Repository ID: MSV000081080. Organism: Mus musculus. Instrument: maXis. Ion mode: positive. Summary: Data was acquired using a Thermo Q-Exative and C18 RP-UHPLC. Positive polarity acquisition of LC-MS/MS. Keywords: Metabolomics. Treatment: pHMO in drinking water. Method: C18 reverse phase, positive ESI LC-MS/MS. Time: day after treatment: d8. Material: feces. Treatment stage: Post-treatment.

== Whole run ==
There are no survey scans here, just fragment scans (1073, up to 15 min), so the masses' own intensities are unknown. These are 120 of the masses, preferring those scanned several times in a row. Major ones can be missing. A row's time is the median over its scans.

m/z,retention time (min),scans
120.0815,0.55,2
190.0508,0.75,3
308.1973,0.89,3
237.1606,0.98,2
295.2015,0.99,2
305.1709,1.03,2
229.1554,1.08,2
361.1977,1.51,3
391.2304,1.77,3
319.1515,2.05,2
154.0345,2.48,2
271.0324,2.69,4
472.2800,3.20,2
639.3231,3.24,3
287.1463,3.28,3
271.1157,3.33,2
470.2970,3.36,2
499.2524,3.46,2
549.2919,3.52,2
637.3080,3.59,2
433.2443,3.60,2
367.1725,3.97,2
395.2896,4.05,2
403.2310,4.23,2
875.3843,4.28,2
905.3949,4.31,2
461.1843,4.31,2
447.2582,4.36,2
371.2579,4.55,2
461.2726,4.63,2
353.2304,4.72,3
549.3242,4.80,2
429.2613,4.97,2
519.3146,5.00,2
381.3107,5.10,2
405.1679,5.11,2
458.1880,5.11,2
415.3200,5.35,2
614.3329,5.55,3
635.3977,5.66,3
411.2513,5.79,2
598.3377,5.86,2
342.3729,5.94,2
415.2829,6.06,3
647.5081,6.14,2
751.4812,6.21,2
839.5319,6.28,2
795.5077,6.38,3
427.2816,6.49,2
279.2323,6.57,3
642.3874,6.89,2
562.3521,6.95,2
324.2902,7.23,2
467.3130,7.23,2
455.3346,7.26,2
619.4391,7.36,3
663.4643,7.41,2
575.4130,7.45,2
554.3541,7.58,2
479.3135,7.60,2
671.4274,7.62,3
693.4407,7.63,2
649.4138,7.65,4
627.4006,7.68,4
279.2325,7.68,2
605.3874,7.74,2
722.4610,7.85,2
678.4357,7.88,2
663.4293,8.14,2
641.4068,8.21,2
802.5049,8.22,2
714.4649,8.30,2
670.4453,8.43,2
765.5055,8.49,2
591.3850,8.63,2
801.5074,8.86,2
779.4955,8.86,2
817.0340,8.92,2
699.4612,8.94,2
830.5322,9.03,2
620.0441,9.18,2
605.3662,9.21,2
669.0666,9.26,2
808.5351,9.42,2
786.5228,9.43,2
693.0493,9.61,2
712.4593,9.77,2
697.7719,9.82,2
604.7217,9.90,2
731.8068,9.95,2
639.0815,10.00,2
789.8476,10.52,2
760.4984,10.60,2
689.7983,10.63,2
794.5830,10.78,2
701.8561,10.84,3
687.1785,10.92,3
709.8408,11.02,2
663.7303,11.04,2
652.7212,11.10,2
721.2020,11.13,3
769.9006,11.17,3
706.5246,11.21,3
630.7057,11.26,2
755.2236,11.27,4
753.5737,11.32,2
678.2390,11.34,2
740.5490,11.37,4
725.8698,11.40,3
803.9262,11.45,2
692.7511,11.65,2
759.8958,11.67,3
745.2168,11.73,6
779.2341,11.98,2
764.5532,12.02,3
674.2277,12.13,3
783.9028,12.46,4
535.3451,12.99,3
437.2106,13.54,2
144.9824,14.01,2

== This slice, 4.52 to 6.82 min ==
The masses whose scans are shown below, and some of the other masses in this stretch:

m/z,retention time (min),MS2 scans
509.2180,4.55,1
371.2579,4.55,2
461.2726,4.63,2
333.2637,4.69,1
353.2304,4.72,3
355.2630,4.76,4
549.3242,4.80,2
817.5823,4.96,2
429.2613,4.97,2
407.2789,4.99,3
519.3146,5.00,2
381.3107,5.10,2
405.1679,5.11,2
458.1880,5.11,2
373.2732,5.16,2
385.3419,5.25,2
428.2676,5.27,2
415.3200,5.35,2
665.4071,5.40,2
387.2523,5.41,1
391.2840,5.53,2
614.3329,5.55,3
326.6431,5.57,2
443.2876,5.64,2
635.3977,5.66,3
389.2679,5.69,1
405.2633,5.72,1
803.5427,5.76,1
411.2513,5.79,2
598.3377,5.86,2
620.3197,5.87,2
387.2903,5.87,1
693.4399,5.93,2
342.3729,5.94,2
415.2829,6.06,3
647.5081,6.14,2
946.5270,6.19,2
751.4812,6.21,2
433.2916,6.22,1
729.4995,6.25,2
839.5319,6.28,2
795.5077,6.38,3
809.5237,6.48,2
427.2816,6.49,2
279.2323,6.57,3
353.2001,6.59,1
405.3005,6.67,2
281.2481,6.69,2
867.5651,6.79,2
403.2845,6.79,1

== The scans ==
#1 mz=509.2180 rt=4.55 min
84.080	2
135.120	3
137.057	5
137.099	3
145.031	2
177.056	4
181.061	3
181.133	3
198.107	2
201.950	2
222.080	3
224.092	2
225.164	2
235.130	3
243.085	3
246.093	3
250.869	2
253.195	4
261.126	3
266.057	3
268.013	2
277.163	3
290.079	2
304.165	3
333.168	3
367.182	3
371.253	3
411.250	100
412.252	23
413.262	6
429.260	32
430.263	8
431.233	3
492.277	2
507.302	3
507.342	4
C24H38NaO8S+; most likely C24H38O8S as [M+Na]+. No structure assigned. Likely class: Steroids and steroid derivatives.
Chance of each structure for C24H38O8S [M+Na]+:
- 0.13 CC(CCC(=O)O)C1CCC2C3C(O)CC4CC(OS(=O)(=O)O)CCC4(C)C3CC(=O)C12C (in silico)
- 0.13 CC(CCC(=O)O)C1CCC2C3C(OS(=O)(=O)O)CC4CC(=O)CCC4(C)C3CC(O)C12C
- 0.03 CC(CCC(=O)O)C1CCC2C3C(=O)CC4CC(O)CCC4(C)C3CC(OS(=O)(=O)O)C12C (in silico)
- 0.71 something else
Annotated peaks:
- 137.057 C6H10NaO2+
- 411.250 C24H36NaO4+
- 429.260 C24H38NaO5+

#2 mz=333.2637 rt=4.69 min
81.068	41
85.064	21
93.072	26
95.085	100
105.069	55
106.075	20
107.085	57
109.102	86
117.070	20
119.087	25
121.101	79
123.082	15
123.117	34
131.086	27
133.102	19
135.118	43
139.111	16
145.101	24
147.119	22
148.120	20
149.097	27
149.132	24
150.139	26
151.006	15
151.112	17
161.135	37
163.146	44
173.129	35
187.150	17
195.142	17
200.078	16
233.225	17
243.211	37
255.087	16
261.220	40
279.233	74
Composition C18H37O5+; not identified further. Likely class: Fatty Acyls.
Annotated peaks:
- 85.064 C5H9O+
- 95.085 C7H11+
- 105.069 C8H9+
- 107.085 C8H11+
- 109.102 C8H13+
- 117.070 C9H9+
- 121.101 C9H13+
- 123.117 C9H15+
- 131.086 C10H11+
- 133.102 C10H13+
- 135.118 C10H15+
- 139.111 C9H15O+
- 145.101 C11H13+
- 149.097 C10H13O+
- 149.132 C11H17+
- 151.112 C10H15O+
- 233.225 C17H29+
- 243.211 C18H27+
- 261.220 C18H29O+
- 279.233 C18H31O2+

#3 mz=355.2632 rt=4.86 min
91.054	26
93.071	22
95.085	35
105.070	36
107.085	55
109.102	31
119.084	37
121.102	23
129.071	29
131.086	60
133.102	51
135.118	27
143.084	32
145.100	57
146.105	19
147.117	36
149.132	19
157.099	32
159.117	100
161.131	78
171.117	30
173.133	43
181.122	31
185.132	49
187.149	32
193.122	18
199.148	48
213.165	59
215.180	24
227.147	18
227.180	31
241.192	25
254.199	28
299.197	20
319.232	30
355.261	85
Composition C24H35O2+; not identified further. Likely class: Steroids and steroid derivatives.
Annotated peaks:
- 91.054 C7H7+
- 93.071 C7H9+
- 95.085 C7H11+
- 105.070 C8H9+
- 107.085 C8H11+
- 109.102 C8H13+
- 121.102 C9H13+
- 129.071 C10H9+
- 131.086 C10H11+
- 133.102 C10H13+
- 143.084 C11H11+
- 145.100 C11H13+
- 147.117 C11H15+
- 149.132 C11H17+
- 159.117 C12H15+
- 161.131 C12H17+
- 171.117 C13H15+
- 173.133 C13H17+
- 181.122 C11H17O2+
- 185.132 C14H17+
- 187.149 C14H19+
- 193.122 C12H17O2+
- 199.148 C15H19+
- 213.165 C16H21+
- 215.180 C16H23+
- 227.180 C17H23+
- 355.261 precursor

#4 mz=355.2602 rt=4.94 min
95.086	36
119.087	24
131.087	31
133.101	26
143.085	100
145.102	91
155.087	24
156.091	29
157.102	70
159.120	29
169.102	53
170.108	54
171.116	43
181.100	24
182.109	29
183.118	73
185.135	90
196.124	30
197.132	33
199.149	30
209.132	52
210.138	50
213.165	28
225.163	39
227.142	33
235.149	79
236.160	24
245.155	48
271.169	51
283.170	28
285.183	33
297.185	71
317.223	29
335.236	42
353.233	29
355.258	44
Composition C24H35O2+; not identified further.
Chance of each structure for C24H38O4 [M+H-2H2O]+:
- 0.09 Apocholic acid, CC(CCC(=O)O)C1CCC2=C3CCC4CC(O)CCC4(C)C3CC(O)C21C
- 0.06 3a,7k-chenodeoxy-cholic-acid, CC(CCC(=O)O)C1CCC2C3C(=O)CC4CC(O)CCC4(C)C3CCC12C
- 0.85 something else
Annotated peaks:
- 95.086 C7H11+
- 119.087 C9H11+
- 133.101 C10H13+
- 143.085 C11H11+
- 145.102 C11H13+
- 157.102 C12H13+
- 169.102 C13H13+
- 171.116 C13H15+
- 181.100 C14H13+
- 183.118 C14H15+
- 197.132 C15H17+
- 199.149 C15H19+
- 209.132 C16H17+
- 213.165 C16H21+
- 225.163 C17H21+
- 227.142 C16H19O+
- 245.155 C16H21O2+
- 271.169 C18H23O2+
- 283.170 C19H23O2+
- 285.183 C19H25O2+
- 297.185 C20H25O2+

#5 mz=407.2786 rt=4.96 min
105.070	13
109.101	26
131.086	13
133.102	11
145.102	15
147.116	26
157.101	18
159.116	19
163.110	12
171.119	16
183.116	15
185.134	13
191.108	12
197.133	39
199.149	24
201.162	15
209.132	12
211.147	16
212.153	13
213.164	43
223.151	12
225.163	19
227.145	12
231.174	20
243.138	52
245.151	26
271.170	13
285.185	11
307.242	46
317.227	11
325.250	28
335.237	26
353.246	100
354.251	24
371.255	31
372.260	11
[M+H]+, C24H38O5, CC(CCC(=O)O)C1CCC2C3C(O)CC4CC(O)CCC4(C)C3CC(=O)C12C, 3-alpha-7-beta-12-keto [level 2]. Class: Steroids and steroid derivatives.
Annotated peaks:
- 105.070 C8H9+
- 109.101 C8H13+
- 131.086 C10H11+
- 133.102 C10H13+
- 145.102 C11H13+
- 147.116 C11H15+
- 157.101 C12H13+
- 159.116 C12H15+
- 163.110 C11H15O+
- 183.116 C14H15+
- 191.108 C12H15O2+
- 197.133 C15H17+
- 199.149 C15H19+
- 209.132 C16H17+
- 211.147 C16H19+
- 213.164 C16H21+
- 231.174 C16H23O+
- 307.242 C23H31+
- 317.227 C24H29+
- 325.250 C23H33O+
- 335.237 C24H31O+
- 353.246 C24H33O2+
- 371.255 C24H35O3+

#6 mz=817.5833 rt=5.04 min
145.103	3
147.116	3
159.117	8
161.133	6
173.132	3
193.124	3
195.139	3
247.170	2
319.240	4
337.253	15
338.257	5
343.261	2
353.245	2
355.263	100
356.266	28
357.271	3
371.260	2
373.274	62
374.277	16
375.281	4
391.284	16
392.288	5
Composition C48H81O10+; not identified further. Likely class: Steroids and steroid derivatives.
Annotated peaks:
- 159.117 C12H15+
- 161.133 C12H17+
- 319.240 C24H31+
- 337.253 C24H33O+
- 355.263 C24H35O2+
- 373.274 C24H37O3+
- 391.284 C24H39O4+

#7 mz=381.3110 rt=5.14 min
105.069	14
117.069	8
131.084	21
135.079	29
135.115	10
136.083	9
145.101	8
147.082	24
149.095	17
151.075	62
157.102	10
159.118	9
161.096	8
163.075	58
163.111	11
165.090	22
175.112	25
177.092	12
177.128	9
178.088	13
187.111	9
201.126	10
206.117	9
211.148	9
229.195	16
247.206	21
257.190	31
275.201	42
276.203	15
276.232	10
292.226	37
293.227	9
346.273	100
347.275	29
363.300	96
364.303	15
Tentative composition C22H41N2O3+.
Annotated peaks:
- 105.069 C8H9+
- 117.069 C9H9+
- 131.084 C10H11+
- 135.079 C9H11O+
- 145.101 C11H13+
- 149.095 C10H13O+
- 151.075 C9H11O2+
- 157.102 C12H13+
- 159.118 C12H15+
- 161.096 C11H13O+
- 163.075 C10H11O2+
- 163.111 C11H15O+
- 165.090 C10H13O2+
- 175.112 C12H15O+
- 177.092 C11H13O2+
- 177.128 C12H17O+
- 187.111 C13H15O+
- 201.126 C14H17O+
- 206.117 C12H16NO2+
- 247.206 C17H27O+
- 276.232 C18H30NO+
- 292.226 C18H30NO2+
- 346.273 C22H36NO2+
- 363.300 C22H39N2O2+

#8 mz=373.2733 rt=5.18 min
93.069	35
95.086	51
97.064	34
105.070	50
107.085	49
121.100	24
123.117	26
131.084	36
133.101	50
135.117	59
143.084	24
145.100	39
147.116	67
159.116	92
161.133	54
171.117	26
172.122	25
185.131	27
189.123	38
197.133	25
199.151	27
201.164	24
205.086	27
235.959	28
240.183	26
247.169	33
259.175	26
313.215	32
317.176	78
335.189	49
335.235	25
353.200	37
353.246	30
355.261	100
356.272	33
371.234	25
Composition C24H37O3+; not identified further. Likely class: Steroids and steroid derivatives.
Chance of each structure for C24H38O4 [M+H-H2O]+:
- 0.13 3a,7k-chenodeoxy-cholic-acid, CC(CCC(=O)O)C1CCC2C3C(=O)CC4CC(O)CCC4(C)C3CCC12C
- 0.09 Apocholic acid, CC(CCC(=O)O)C1CCC2=C3CCC4CC(O)CCC4(C)C3CC(O)C21C
- 0.04 3beta-Hydroxy-11-oxo-5beta-cholan-24-oic Acid, CC(CCC(=O)O)C1CCC2C3CCC4CC(O)CCC4(C)C3C(=O)CC12C
- 0.03 CC(CCC(=O)O)C1CCC2C3CC(=O)C4CC(O)CCC4(C)C3CCC12C
- 0.71 something else
Annotated peaks:
- 93.069 C7H9+
- 95.086 C7H11+
- 97.064 C6H9O+
- 105.070 C8H9+
- 107.085 C8H11+
- 121.100 C9H13+
- 123.117 C9H15+
- 133.101 C10H13+
- 135.117 C10H15+
- 143.084 C11H11+
- 145.100 C11H13+
- 147.116 C11H15+
- 159.116 C12H15+
- 161.133 C12H17+
- 171.117 C13H15+
- 185.131 C14H17+
- 197.133 C15H17+
- 201.164 C15H21+
- 205.086 C12H13O3+
- 247.169 C16H23O2+
- 313.215 C21H29O2+
- 355.261 C24H35O2+

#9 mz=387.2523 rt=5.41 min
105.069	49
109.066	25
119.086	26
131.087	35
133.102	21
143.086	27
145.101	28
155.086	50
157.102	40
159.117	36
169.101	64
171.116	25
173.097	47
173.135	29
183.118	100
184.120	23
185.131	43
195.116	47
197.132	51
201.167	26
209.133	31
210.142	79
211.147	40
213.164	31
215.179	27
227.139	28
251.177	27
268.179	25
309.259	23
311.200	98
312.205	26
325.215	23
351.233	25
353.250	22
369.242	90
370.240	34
Composition C24H35O4+; not identified further.
Annotated peaks:
- 105.069 C8H9+
- 109.066 C7H9O+
- 119.086 C9H11+
- 133.102 C10H13+
- 143.086 C11H11+
- 145.101 C11H13+
- 155.086 C12H11+
- 157.102 C12H13+
- 159.117 C12H15+
- 169.101 C13H13+
- 171.116 C13H15+
- 173.097 C12H13O+
- 183.118 C14H15+
- 185.131 C14H17+
- 195.116 C15H15+
- 197.132 C15H17+
- 209.133 C16H17+
- 211.147 C16H19+
- 213.164 C16H21+
- 215.179 C16H23+
- 309.259 C23H33+
- 311.200 C21H27O2+
- 325.215 C22H29O2+
- 351.233 C24H31O2+
- 369.242 C24H33O3+

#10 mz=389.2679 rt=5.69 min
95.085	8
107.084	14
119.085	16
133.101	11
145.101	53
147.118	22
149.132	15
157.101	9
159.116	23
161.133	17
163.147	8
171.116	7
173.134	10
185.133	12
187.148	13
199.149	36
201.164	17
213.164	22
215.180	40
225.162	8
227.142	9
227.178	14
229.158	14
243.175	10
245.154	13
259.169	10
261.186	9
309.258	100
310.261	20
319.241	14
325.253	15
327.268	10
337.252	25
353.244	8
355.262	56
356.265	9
Level 3: related to the [M+H]+ ion of methyl (3alpha)-3-hydroxy-12-oxocholan-24-oate, COC(=O)CCC(C)C1CCC2C3CCC4CC(O)CCC4(C)C3CC(=O)C12C, with -CH4 (-16.0313 Da). So [M+H]+ of C24H36O4. The link is tentative.
Annotated peaks:
- 95.085 C7H11+
- 119.085 C9H11+
- 133.101 C10H13+
- 145.101 C11H13+
- 147.118 C11H15+
- 149.132 C11H17+
- 157.101 C12H13+
- 159.116 C12H15+
- 161.133 C12H17+
- 163.147 C12H19+
- 171.116 C13H15+
- 185.133 C14H17+
- 187.148 C14H19+
- 199.149 C15H19+
- 201.164 C15H21+
- 213.164 C16H21+
- 215.180 C16H23+
- 225.162 C17H21+
- 227.142 C16H19O+
- 227.178 C17H23+
- 229.158 C16H21O+
- 245.154 C16H21O2+
- 259.169 C17H23O2+
- 309.258 C23H33+
- 327.268 C23H35O+

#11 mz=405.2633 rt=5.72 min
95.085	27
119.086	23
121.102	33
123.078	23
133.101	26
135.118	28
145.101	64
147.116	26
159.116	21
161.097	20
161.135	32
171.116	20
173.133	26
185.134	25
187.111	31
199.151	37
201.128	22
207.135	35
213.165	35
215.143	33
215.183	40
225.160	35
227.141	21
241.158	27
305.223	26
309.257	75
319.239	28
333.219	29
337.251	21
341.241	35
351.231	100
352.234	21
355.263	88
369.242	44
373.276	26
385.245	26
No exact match. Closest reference: 6a,12a-Dihydroxylithocholic acid, CC(CCC(=O)O)C1CCC2C3CC(O)C4CC(O)CCC4(C)C3CC(O)C12C ([M+H-H2O]+ 391.2843), shifted by +13.9793 (+O -H2). That gives C24H37O5+. The link is tentative.
Annotated peaks:
- 119.086 C9H11+
- 121.102 C9H13+
- 133.101 C10H13+
- 135.118 C10H15+
- 145.101 C11H13+
- 147.116 C11H15+
- 159.116 C12H15+
- 161.097 C11H13O+
- 171.116 C13H15+
- 173.133 C13H17+
- 187.111 C13H15O+
- 201.128 C14H17O+
- 213.165 C16H21+
- 215.143 C15H19O+
- 227.141 C16H19O+
- 241.158 C17H21O+
- 309.257 C23H33+
- 333.219 C24H29O+
- 351.231 C24H31O2+
- 369.242 C24H33O3+

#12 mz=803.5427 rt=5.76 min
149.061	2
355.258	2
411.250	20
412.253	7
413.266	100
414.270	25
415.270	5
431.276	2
Composition C48H76NaO8+; not identified further. Likely class: Steroids and steroid derivatives.
Annotated peaks:
- 415.270 C22H39O7+

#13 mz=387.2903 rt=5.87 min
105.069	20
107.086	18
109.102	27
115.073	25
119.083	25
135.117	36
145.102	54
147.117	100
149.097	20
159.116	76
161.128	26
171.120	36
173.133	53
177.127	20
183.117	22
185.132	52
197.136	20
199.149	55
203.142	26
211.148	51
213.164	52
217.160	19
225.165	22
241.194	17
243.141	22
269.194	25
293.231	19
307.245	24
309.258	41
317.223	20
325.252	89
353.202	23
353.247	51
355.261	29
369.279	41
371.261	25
Composition C25H39O3+; not identified further. Likely class: Steroids and steroid derivatives.
Annotated peaks:
- 105.069 C8H9+
- 107.086 C8H11+
- 109.102 C8H13+
- 135.117 C10H15+
- 145.102 C11H13+
- 147.117 C11H15+
- 149.097 C10H13O+
- 159.116 C12H15+
- 173.133 C13H17+
- 177.127 C12H17O+
- 183.117 C14H15+
- 185.132 C14H17+
- 199.149 C15H19+
- 203.142 C14H19O+
- 211.148 C16H19+
- 213.164 C16H21+
- 217.160 C15H21O+
- 225.165 C17H21+
- 241.194 C18H25+
- 309.258 C23H33+
- 325.252 C23H33O+
- 353.247 C24H33O2+
- 355.261 C24H35O2+
- 369.279 C25H37O2+
- 371.261 C24H35O3+

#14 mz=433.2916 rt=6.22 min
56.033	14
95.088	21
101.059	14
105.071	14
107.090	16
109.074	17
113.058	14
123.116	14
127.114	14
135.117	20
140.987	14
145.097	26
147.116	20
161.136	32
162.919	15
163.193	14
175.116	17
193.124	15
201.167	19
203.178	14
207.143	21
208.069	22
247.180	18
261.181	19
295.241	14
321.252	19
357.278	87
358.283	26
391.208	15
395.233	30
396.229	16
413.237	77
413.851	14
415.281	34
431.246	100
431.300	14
Tentative composition C24H42NaO5+. Another ion of the same compound would help confirm this. Much of the strong signal is not assigned to this ion.

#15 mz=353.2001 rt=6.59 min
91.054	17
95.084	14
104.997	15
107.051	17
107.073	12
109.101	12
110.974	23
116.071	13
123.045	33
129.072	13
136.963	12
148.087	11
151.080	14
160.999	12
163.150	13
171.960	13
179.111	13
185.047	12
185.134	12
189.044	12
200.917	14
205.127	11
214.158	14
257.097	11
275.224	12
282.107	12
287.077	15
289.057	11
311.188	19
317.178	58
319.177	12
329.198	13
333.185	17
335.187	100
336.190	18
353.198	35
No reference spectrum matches. Candidate ion formulas, none certain: C17H29N4O2S+ 0.10. Mass differences fit H2O to 335.187, 2 H2O to 317.178, C2H2O to 311.188. By mass alone: 123.045 C7H7O2+, 116.071 C5H10NO2+, 91.054 C7H7+. Possible markers: 91.054 (benzyl or tropylium).

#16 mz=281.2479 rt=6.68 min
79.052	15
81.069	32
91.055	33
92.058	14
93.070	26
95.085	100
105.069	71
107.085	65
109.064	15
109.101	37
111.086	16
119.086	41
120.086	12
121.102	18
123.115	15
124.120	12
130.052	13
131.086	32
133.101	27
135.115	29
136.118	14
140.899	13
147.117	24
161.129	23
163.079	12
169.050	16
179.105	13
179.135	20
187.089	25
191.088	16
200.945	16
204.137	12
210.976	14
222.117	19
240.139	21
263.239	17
Composition C18H33O2+; not identified further.
Chance of each structure for C18H32O2 [M+H]+:
- 0.06 CCCCCCC1OCC2(CO)C(C)C=C(C)C1C2C
- 0.04 CC1CCC2(C)C3C1(C)OC(C)(C)C3(C)CCC2(C)O
- 0.90 something else
Annotated peaks:
- 81.069 C6H9+
- 91.055 C7H7+
- 93.070 C7H9+
- 95.085 C7H11+
- 105.069 C8H9+
- 107.085 C8H11+
- 109.064 C7H9O+
- 109.101 C8H13+
- 119.086 C9H11+
- 121.102 C9H13+
- 131.086 C10H11+
- 133.101 C10H13+
- 147.117 C11H15+

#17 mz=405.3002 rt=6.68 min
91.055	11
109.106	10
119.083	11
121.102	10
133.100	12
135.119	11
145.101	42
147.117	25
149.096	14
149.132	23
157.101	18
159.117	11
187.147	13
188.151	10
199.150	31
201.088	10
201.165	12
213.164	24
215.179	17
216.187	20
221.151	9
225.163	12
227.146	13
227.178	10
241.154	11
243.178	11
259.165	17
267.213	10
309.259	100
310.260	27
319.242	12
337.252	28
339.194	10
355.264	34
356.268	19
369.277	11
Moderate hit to methyl (3alpha)-3-hydroxy-12-oxocholan-24-oate, COC(=O)CCC(C)C1CCC2C3CCC4CC(O)CCC4(C)C3CC(=O)C12C; C25H40O4 as [M+H]+. The formula is firmer than the structure. Belongs to Lipids and lipid-like molecules > Steroids and steroid derivatives.
Annotated peaks:
- 91.055 C7H7+
- 121.102 C9H13+
- 133.100 C10H13+
- 145.101 C11H13+
- 147.117 C11H15+
- 149.132 C11H17+
- 157.101 C12H13+
- 159.117 C12H15+
- 187.147 C14H19+
- 199.150 C15H19+
- 201.165 C15H21+
- 213.164 C16H21+
- 215.179 C16H23+
- 227.178 C17H23+
- 309.259 C23H33+
- 319.242 C24H31+
- 337.252 C24H33O+
- 355.264 C24H35O2+
- 369.277 C25H37O2+

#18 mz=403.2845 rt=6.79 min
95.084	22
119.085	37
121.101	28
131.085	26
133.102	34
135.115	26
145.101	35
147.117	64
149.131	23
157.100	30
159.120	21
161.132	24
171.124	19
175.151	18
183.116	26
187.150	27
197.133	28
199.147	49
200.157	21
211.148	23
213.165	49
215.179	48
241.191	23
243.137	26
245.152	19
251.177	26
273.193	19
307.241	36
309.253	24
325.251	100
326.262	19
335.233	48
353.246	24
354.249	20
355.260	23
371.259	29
Composition C25H39O4+; not identified further. Likely class: Steroids and steroid derivatives.
Annotated peaks:
- 95.084 C7H11+
- 119.085 C9H11+
- 121.101 C9H13+
- 131.085 C10H11+
- 133.102 C10H13+
- 145.101 C11H13+
- 147.117 C11H15+
- 157.100 C12H13+
- 161.132 C12H17+
- 183.116 C14H15+
- 197.133 C15H17+
- 199.147 C15H19+
- 211.148 C16H19+
- 213.165 C16H21+
- 215.179 C16H23+
- 243.137 C16H19O2+
- 245.152 C16H21O2+
- 307.241 C23H31+
- 325.251 C23H33O+
- 353.246 C24H33O2+
- 371.259 C24H35O3+

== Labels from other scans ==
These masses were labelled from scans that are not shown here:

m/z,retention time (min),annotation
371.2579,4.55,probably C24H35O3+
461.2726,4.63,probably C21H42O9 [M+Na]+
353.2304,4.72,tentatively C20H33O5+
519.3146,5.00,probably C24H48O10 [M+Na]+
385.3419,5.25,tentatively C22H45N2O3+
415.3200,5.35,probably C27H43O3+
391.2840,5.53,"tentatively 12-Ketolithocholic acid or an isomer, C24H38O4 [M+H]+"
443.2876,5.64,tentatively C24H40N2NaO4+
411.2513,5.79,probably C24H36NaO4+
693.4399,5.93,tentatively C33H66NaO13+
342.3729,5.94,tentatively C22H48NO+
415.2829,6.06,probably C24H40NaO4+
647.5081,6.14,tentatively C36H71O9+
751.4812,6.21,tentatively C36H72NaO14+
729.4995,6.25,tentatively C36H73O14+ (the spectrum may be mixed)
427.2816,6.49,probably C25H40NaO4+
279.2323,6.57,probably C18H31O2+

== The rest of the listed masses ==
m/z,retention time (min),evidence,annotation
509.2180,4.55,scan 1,probably C24H38O8S [M+Na]+
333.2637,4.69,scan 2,C18H37O5+
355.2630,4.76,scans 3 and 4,C24H35O2+
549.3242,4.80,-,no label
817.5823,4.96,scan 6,C48H81O10+
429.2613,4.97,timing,probably [M+Na]+ of the molecule that gives 407.2789 (putatively 3-alpha-7-beta-12-keto)
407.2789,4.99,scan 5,"putatively 3-alpha-7-beta-12-keto, C24H38O5 [M+H]+"
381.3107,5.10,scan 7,tentatively C22H41N2O3+
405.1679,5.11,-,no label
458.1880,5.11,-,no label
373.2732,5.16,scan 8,C24H37O3+
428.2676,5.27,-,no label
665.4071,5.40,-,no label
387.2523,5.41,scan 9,C24H35O4+
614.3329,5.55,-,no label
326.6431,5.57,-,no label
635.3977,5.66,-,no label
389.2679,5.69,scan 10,probably C24H36O4 [M+H]+
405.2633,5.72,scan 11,C24H37O5+
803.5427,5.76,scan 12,C48H76NaO8+
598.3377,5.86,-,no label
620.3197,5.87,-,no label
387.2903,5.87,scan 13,C25H39O3+
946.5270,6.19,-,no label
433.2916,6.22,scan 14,tentatively C24H42NaO5+ (the spectrum may be mixed)
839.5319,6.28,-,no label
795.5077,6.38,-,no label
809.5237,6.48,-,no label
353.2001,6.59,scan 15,no label
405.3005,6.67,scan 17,"tentatively methyl (3alpha)-3-hydroxy-12-oxocholan-24-oate or an isomer, C25H40O4 [M+H]+"
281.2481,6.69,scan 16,C18H33O2+
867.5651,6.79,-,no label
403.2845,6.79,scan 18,C25H39O4+

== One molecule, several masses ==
- At 4.99 min, 2 masses probably come from one molecule, putatively 3-alpha-7-beta-12-keto (C24H38O5): 407.2789 [M+H]+ and 429.2613 [M+Na]+.